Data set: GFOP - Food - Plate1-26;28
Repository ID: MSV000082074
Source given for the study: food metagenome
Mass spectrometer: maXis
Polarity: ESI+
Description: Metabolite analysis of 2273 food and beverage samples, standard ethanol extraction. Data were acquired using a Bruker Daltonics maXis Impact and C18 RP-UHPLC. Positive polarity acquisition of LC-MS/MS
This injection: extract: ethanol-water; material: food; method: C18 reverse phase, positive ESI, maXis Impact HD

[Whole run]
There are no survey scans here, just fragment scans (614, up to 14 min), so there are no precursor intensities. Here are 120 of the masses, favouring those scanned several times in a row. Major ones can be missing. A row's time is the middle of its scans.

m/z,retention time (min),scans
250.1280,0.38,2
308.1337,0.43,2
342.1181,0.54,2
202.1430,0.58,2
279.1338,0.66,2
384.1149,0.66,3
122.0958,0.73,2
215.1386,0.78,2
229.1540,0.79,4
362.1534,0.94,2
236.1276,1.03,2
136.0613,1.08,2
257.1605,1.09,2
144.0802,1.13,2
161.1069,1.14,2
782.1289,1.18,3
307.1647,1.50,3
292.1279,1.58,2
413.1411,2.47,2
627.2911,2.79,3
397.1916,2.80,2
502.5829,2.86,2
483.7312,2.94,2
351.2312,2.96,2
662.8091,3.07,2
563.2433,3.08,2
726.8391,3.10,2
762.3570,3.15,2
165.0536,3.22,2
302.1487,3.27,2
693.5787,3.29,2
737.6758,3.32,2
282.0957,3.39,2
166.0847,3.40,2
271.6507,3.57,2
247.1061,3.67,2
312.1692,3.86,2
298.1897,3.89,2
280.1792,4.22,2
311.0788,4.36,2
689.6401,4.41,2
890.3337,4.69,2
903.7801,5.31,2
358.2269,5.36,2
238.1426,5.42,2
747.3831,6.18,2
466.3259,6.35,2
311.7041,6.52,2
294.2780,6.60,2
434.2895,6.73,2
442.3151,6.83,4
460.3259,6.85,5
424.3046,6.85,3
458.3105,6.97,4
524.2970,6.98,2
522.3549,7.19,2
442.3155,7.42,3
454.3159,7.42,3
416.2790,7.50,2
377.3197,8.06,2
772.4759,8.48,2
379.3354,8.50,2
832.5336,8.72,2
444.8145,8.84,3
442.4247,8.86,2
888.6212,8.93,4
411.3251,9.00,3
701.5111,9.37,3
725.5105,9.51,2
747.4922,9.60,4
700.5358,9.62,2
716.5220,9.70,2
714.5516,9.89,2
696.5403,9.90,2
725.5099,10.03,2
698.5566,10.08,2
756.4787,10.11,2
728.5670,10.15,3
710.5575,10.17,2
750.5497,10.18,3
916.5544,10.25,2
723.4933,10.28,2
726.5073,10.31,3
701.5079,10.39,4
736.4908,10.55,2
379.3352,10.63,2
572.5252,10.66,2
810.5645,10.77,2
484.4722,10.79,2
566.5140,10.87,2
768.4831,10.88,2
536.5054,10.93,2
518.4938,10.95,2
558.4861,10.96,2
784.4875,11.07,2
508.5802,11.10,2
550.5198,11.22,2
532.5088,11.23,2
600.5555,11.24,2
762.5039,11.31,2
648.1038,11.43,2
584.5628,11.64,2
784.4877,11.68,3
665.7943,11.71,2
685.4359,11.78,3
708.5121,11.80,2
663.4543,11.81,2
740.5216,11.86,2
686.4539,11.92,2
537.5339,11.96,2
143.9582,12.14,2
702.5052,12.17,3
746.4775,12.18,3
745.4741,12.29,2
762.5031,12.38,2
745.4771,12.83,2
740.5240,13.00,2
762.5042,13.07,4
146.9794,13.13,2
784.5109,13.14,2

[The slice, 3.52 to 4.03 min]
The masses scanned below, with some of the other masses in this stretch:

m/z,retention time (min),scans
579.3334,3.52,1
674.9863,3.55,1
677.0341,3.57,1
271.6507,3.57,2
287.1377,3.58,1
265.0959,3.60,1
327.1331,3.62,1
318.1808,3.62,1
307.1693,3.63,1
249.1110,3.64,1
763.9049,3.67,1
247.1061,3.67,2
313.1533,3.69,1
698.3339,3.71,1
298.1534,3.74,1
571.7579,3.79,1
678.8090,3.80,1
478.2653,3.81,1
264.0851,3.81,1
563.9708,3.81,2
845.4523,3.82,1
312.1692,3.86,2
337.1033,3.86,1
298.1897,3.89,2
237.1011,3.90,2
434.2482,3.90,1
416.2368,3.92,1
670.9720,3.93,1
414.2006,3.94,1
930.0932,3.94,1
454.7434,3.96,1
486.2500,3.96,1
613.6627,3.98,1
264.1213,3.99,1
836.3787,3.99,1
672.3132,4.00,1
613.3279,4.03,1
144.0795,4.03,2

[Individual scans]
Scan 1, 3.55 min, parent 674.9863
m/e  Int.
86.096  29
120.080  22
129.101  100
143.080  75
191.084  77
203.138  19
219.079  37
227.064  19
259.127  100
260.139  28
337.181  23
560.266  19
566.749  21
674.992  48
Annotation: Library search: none. No formula scored well. Fragments with one fitting formula: 120.080 C8H10N+, 86.096 C5H12N+.

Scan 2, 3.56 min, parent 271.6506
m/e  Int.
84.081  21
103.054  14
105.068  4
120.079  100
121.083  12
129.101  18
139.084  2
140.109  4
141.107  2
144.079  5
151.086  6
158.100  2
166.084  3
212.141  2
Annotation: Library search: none. No formula scored well.

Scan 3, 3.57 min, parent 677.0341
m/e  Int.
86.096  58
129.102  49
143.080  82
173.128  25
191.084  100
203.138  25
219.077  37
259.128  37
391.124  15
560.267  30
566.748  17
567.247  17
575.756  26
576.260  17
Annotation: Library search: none. No formula scored well. Fragments with one fitting formula: 86.096 C5H12N+.

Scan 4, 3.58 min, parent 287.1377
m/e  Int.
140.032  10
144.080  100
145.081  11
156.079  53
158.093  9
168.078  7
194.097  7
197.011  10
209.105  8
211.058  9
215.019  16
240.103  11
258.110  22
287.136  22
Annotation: Likely formula C16H18N2O3 ([M+H]+, ion C16H19N2O3+).
Structure candidates for C16H18N2O3 [M+H]+, most likely first:
- CCOC(=O)C1(C)c2[nH]c3ccccc3c2CCN1C=O, p=5%
- O=C(O)CCCC(=O)N1CCc2[nH]c3ccccc3c2C1, p=5%
- other, p=90%
Peak assignments:
- 140.032 C6H6NO3+
- 144.080 C10H10N+
- 156.079 C11H10N+
- 194.097 C14H12N+ (loss of C2H7NO3)
- 209.105 C14H13N2+ (loss of C2H6O3)
- 258.110 C15H16NO3+ (loss of CH3N)
- 287.136 C16H19N2O3+ (precursor)

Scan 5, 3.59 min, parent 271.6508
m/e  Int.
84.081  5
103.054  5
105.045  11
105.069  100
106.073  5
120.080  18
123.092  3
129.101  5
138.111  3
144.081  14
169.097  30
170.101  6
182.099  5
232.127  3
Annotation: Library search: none. No formula scored well.

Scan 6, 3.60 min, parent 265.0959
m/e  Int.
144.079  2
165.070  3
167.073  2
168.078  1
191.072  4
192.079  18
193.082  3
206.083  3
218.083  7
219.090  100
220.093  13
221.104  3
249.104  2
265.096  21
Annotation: Likely formula C16H12N2O2 ([M+H]+, ion C16H13N2O2+).
Peak assignments:
- 192.079 C14H10N+ (loss of C2H3NO2)
- 219.090 C15H11N2+ (loss of CH2O2)
- 265.096 C16H13N2O2+ (precursor)

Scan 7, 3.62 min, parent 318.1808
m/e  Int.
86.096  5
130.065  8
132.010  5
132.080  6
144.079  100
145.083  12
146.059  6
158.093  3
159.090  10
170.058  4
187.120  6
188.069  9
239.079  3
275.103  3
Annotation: Tentative composition C17H24N3O3+. Class: Indoles and derivatives.
Structure candidates for C17H23N3O3 [M+H]+, most likely first:
- tryptophylisoleucine, CCC(C)C(NC(=O)C(N)Cc1c[nH]c2ccccc12)C(=O)O, p=15%
- CC(C)CC(NC(=O)C(N)Cc1c[nH]c2ccccc12)C(=O)O, p=3%
- other, p=82%
Peak assignments:
- 86.096 C5H12N+
- 130.065 C9H8N+
- 132.080 C9H10N+
- 144.079 C10H10N+
- 146.059 C9H8NO+
- 159.090 C10H11N2+
- 188.069 C11H10NO2+

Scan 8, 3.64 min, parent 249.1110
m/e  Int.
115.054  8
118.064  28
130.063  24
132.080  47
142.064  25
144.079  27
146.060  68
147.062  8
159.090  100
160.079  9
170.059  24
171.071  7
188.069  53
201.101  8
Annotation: Composition C14H17O4+; not identified further. A better scan would help confirm this. Much of the strong signal is not assigned to this ion.

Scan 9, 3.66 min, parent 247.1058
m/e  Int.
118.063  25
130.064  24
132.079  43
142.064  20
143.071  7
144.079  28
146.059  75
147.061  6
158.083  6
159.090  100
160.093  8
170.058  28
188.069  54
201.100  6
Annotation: [M+H]+, C13H14N2O3, CC(O)=NC(Cc1c[nH]c2ccccc12)C(=O)O, N-Acetyltryptophan [level 2]. Class: Carboxylic acids and derivatives.
Peak assignments:
- 118.063 C8H8N+
- 130.064 C9H8N+ indolylmethyl (quinolinium)
- 132.079 C9H10N+
- 142.064 C10H8N+
- 143.071 C7H11O3+
- 144.079 C10H10N+
- 146.059 C9H8NO+
- 159.090 C10H11N2+ tryptophan immonium
- 170.058 C11H8NO+ (loss of C2H7NO2)
- 188.069 C11H10NO2+ (loss of C2H5NO)
- 201.100 C12H13N2O+ (loss of CH2O2)

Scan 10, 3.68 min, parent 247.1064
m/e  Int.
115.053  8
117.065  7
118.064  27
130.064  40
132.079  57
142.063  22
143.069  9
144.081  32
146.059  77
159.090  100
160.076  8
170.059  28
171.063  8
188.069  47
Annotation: Level 2: N-Acetyltryptophan | C13H14N2O3 | [M+H]+ | CC(O)=NC(Cc1c[nH]c2ccccc12)C(=O)O. (Organic acids and derivatives / Carboxylic acids and derivatives).
Peak assignments:
- 115.053 C9H7+
- 117.065 C4H9N2O2+
- 118.064 C8H8N+
- 130.064 C9H8N+ indolylmethyl (quinolinium)
- 132.079 C9H10N+
- 142.063 C10H8N+
- 144.081 C10H10N+
- 146.059 C9H8NO+
- 159.090 C10H11N2+ tryptophan immonium
- 160.076 C10H10NO+ (loss of C3H5NO2)
- 170.059 C11H8NO+ (loss of C2H7NO2)
- 188.069 C11H10NO2+ (loss of C2H5NO)

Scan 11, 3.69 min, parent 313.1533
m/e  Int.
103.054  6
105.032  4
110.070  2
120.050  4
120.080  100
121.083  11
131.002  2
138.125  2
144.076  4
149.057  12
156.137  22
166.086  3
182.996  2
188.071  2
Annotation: Tentatively Phe-Phe, NC(Cc1ccccc1)C(=O)NC(Cc1ccccc1)C(=O)O or a related isomer (C18H20N2O3, [M+H]+). Class: Carboxylic acids and derivatives.
Peak assignments:
- 103.054 C8H7+
- 120.080 C8H10N+

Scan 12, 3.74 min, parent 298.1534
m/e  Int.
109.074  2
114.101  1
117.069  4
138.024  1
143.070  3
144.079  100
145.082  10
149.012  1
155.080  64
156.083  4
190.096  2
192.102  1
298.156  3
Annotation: Likely formula C17H19N3O2 ([M+H]+, ion C17H20N3O2+).
Peak assignments:
- 144.079 C10H10N+
- 155.080 C7H11N2O2+
- 298.156 C17H20N3O2+ (precursor)

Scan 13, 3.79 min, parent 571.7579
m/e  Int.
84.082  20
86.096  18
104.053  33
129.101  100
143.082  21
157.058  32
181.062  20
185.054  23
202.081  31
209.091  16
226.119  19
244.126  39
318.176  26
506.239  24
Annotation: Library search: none. No formula scored well. Fragments with one fitting formula: 86.096 C5H12N+.

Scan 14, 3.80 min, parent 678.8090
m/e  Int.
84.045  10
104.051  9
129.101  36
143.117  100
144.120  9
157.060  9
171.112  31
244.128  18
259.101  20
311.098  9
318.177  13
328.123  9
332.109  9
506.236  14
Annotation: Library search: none. No formula scored well. Fragments with one fitting formula: 84.045 C4H6NO+.

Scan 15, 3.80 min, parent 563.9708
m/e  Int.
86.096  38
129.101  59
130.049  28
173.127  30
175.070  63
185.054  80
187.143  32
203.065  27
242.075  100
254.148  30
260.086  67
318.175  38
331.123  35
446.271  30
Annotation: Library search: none. No formula scored well. Fragments with one fitting formula: 86.096 C5H12N+.

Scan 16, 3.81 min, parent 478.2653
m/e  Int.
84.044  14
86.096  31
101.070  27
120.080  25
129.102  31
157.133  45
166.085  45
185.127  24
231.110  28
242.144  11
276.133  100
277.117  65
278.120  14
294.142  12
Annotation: Tentative composition C21H37N5NaO6+. This ion alone may not settle the call.
Peak assignments:
- 84.044 C4H6NO+
- 86.096 C5H12N+
- 101.070 C4H9N2O+
- 120.080 C8H10N+
- 129.102 C6H13N2O+
- 157.133 C8H17N2O+
- 185.127 C9H17N2O2+

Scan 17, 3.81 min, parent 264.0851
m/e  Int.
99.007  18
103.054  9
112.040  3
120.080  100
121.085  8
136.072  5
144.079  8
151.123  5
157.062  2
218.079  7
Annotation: Likely O=C(O)C=CC(=O)NC(Cc1ccccc1)C(=O)O (C13H13NO5, [M+H]+). Class: Carboxylic acids and derivatives.
Structure candidates for C13H13NO5 [M+H]+, most likely first:
- O=C(O)C=CC(=O)NC(Cc1ccccc1)C(=O)O, p=75%
- other, p=25%
Peak assignments:
- 99.007 C4H3O3+
- 103.054 C8H7+
- 120.080 C8H10N+ phenylalanine immonium
- 144.079 C10H10N+
- 218.079 C12H12NO3+ (loss of CH2O2)

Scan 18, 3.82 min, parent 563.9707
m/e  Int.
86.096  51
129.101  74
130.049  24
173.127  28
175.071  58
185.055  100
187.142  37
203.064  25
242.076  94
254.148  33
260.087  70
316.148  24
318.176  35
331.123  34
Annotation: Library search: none. No formula scored well. Fragments with one fitting formula: 86.096 C5H12N+.

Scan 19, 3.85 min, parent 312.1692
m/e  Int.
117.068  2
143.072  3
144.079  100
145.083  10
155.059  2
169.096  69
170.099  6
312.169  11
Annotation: Composition C18H22N3O2+; not identified further.
Peak assignments:
- 144.079 C10H10N+
- 169.096 C8H13N2O2+
- 312.169 C18H22N3O2+ (precursor)

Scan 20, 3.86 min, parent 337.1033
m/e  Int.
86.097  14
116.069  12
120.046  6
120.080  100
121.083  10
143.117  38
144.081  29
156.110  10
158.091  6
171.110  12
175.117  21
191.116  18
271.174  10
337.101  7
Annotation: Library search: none. No formula scored well. Fragments with one fitting formula: 144.081 C10H10N+, 116.069 C5H10NO2+, 86.097 C5H12N+.

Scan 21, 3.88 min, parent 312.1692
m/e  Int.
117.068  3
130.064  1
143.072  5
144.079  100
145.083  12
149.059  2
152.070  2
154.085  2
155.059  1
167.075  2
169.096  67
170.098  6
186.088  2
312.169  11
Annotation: Composition C18H22N3O2+; not identified further.
Peak assignments:
- 144.079 C10H10N+
- 169.096 C8H13N2O2+
- 312.169 C18H22N3O2+ (precursor)

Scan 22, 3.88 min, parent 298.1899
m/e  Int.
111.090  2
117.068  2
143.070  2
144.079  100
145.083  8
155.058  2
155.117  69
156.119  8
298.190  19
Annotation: Ion C18H24N3O+; neutral C18H23N3O, RDBE 9; structure open.
Peak assignments:
- 144.079 C10H10N+
- 155.117 C8H15N2O+
- 298.190 C18H24N3O+ (precursor)

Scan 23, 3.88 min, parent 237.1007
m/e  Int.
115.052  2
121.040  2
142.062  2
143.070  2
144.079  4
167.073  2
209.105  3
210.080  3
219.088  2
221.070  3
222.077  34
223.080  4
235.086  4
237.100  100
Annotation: Tentatively 7,12-dihydro-6H-indolo[2,3-a]quinolizin-4-one, O=c1cccc2n1CCc1c-2[nH]c2ccccc12 (C15H12N2O, [M+H]+).
Structure candidates for C15H12N2O [M+H]+, most likely first:
- 7,12-dihydro-6H-indolo[2,3-a]quinolizin-4-one, O=c1cccc2n1CCc1c-2[nH]c2ccccc12, p=53%
- CN1c2cccc3c2N2c4c(cccc4O3)CC12, p=3%
- other, p=44%
Peak assignments:
- 115.052 C9H7+
- 121.040 C6H5N2O+
- 144.079 C10H10N+ (loss of C5H3NO)
- 209.105 C14H13N2+ (loss of CO)
- 221.070 C14H9N2O+ (loss of CH4)
- 237.100 C15H13N2O+ (precursor)

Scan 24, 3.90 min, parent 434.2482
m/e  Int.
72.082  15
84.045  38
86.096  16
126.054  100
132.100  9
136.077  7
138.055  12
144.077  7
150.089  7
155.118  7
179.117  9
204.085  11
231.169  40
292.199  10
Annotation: Likely formula C19H35N3O8 ([M+H]+, ion C19H36N3O8+).
Peak assignments:
- 72.082 C4H10N+
- 84.045 C4H6NO+
- 86.096 C5H12N+
- 126.054 C6H8NO2+
- 138.055 C7H8NO2+
- 144.077 C5H10N3O2+
- 150.089 C9H12NO+
- 155.118 C8H15N2O+
- 179.117 C10H15N2O+
- 204.085 C8H14NO5+
- 231.169 C11H23N2O3+
- 292.199 C16H26N3O2+

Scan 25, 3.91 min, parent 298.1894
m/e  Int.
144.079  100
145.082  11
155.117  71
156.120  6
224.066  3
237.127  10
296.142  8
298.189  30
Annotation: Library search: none. Candidate ion formulas, none certain: C18H24N3O+, score 0.73. If right, neutral C18H23N3O, [M+H]+. Assuming C18H24N3O+: fragments: 237.127 C17H17O+, 155.117 C8H15N2O+, 144.079 C10H10N+.

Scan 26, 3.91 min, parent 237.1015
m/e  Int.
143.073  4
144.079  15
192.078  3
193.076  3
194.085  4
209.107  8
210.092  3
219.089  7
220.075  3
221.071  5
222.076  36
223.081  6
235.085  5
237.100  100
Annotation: Tentatively 7,12-dihydro-6H-indolo[2,3-a]quinolizin-4-one, O=c1cccc2n1CCc1c-2[nH]c2ccccc12 (C15H12N2O, [M+H]+).
Structure candidates for C15H12N2O [M+H]+, most likely first:
- 7,12-dihydro-6H-indolo[2,3-a]quinolizin-4-one, O=c1cccc2n1CCc1c-2[nH]c2ccccc12, p=53%
- CN1c2cccc3c2N2c4c(cccc4O3)CC12, p=3%
- other, p=44%
Peak assignments:
- 144.079 C10H10N+ (loss of C5H3NO)
- 192.078 C14H10N+ (loss of CH3NO)
- 193.076 C13H9N2+ (loss of C2H4O)
- 209.107 C14H13N2+ (loss of CO)
- 210.092 C14H12NO+ (loss of HCN)
- 219.089 C15H11N2+ (loss of H2O)
- 220.075 C15H10NO+ (loss of NH3)
- 221.071 C14H9N2O+ (loss of CH4)
- 237.100 C15H13N2O+ (precursor)

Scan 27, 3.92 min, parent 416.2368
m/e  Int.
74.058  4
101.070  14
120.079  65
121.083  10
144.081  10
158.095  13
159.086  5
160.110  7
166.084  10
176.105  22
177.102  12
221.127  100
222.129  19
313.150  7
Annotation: Tentative composition C19H34N3O7+. This ion alone may not settle the call.
Peak assignments:
- 101.070 C4H9N2O+
- 120.079 C8H10N+
- 144.081 C10H10N+
- 158.095 C11H12N+
- 160.110 C11H14N+
- 166.084 C9H12NO2+
- 176.105 C11H14NO+
- 177.102 C10H13N2O+
- 221.127 C12H17N2O2+

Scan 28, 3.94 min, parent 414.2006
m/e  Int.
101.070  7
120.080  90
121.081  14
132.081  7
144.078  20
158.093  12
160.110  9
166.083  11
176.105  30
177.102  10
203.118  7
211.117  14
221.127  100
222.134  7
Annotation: Likely Thr-Phe-Phe, CC(O)C(N)C(=O)NC(Cc1ccccc1)C(=O)NC(Cc1ccccc1)C(=O)O or a close isomer (C22H27N3O5, [M+H]+).
Peak assignments:
- 101.070 C4H9N2O+
- 120.080 C8H10N+
- 132.081 C9H10N+
- 160.110 C11H14N+
- 176.105 C11H14NO+
- 177.102 C10H13N2O+
- 203.118 C12H15N2O+
- 221.127 C12H17N2O2+
- 222.134 C9H20NO5+

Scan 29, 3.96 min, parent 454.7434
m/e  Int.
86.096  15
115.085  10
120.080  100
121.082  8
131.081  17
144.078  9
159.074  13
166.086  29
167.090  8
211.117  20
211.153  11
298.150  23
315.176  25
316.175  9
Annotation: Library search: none. No formula scored well. Fragments with one fitting formula: 115.085 C5H11N2O+, 86.096 C5H12N+.

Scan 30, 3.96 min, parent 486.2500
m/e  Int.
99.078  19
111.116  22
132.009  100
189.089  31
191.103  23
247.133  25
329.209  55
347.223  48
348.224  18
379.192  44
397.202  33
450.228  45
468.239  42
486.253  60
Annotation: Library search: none. No formula scored well. Mass differences fit H2O to 468.239, 2 H2O to 450.228. Fragments with one fitting formula: 111.116 C8H15+.

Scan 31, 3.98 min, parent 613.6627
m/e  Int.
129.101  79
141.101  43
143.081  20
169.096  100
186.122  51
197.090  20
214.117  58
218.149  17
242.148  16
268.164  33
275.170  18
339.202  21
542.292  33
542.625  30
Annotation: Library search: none. No formula scored well.

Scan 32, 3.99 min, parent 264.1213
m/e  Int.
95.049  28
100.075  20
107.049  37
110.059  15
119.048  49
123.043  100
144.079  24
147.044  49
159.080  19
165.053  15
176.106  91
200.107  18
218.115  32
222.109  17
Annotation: Likely formula C14H17NO4 ([M+H]+, ion C14H18NO4+). Class: Carboxylic acids and derivatives.
Structure candidates for C14H17NO4 [M+H]+, most likely first:
- CC(=O)C=C(C)NC(Cc1ccc(O)cc1)C(=O)O (in silico), p=11%
- other, p=89%
Peak assignments:
- 95.049 C6H7O+
- 100.075 C5H10NO+
- 107.049 C7H7O+
- 110.059 C6H8NO+
- 119.048 C8H7O+
- 123.043 C7H7O2+
- 144.079 C10H10N+
- 147.044 C9H7O2+
- 159.080 C11H11O+
- 165.053 C9H9O3+ (loss of C5H9NO)
- 176.106 C11H14NO+ (loss of C3H4O3)
- 200.107 C13H14NO+ (loss of CH2O2 + H2O)
- 218.115 C13H16NO2+ (loss of CH2O2)

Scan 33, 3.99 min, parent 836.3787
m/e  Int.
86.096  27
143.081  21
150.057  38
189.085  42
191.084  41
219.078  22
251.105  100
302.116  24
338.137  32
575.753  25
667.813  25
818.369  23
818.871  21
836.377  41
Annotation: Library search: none. No formula scored well. Mass differences fit H2O to 818.369. Fragments with one fitting formula: 86.096 C5H12N+.

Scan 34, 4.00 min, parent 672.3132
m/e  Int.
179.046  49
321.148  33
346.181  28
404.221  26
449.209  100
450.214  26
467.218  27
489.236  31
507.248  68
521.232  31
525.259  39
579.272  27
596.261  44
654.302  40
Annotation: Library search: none. Candidate ion formulas, none certain: C32H51NO12P+, score 0.73. If right, neutral C32H50NO12P, [M+H]+. Assuming C32H51NO12P+: assigned product ions: 654.302 C32H49NO11P+, 596.261 C29H43NO10P+, 525.259 C27H42O8P+, 507.248 C27H40O7P+, 467.218 C24H36O7P+, 404.221 C19H35NO6P+, 346.181 C23H24NO2+, 321.148 C21H21O3+, 179.046 C6H12O4P+. Mass differences fit H2O to 654.302.

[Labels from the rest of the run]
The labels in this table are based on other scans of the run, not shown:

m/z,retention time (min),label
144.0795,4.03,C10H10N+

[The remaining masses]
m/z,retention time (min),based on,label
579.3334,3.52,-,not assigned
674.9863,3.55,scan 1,not assigned
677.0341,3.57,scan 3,not assigned
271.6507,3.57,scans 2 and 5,not assigned
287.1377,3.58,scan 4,probably C16H18N2O3 [M+H]+
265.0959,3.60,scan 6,probably C16H12N2O2 [M+H]+
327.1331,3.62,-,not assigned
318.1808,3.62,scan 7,tentatively C17H24N3O3+
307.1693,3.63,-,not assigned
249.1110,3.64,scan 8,probably C14H17O4+ (the spectrum may be mixed)
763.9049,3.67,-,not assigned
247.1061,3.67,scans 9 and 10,"putatively N-Acetyltryptophan, C13H14N2O3 [M+H]+"
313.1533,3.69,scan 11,"tentatively Phe-Phe or an isomer, C18H20N2O3 [M+H]+"
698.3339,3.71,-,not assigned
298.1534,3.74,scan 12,probably C17H19N3O2 [M+H]+
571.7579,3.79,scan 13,not assigned
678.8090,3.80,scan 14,not assigned
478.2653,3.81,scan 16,tentatively C21H37N5NaO6+
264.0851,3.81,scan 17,"likely O=C(O)C=CC(=O)NC(Cc1ccccc1)C(=O)O, C13H13NO5 [M+H]+"
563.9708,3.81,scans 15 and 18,not assigned
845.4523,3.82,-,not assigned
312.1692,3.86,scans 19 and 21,C18H22N3O2+
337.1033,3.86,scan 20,not assigned
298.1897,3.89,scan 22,C18H24N3O+
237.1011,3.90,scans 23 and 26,"tentatively 7,12-dihydro-6H-indolo[2,3-a]quinolizin-4-one, C15H12N2O [M+H]+"
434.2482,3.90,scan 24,probably C19H35N3O8 [M+H]+
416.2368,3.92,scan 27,tentatively C19H34N3O7+
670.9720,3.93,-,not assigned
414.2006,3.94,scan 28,"likely Thr-Phe-Phe or an isomer, C22H27N3O5 [M+H]+"
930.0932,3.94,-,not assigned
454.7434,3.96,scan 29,not assigned
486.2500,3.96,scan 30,not assigned
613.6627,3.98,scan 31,not assigned
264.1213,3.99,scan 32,probably C14H17NO4 [M+H]+
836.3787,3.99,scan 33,not assigned
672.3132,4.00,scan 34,not assigned
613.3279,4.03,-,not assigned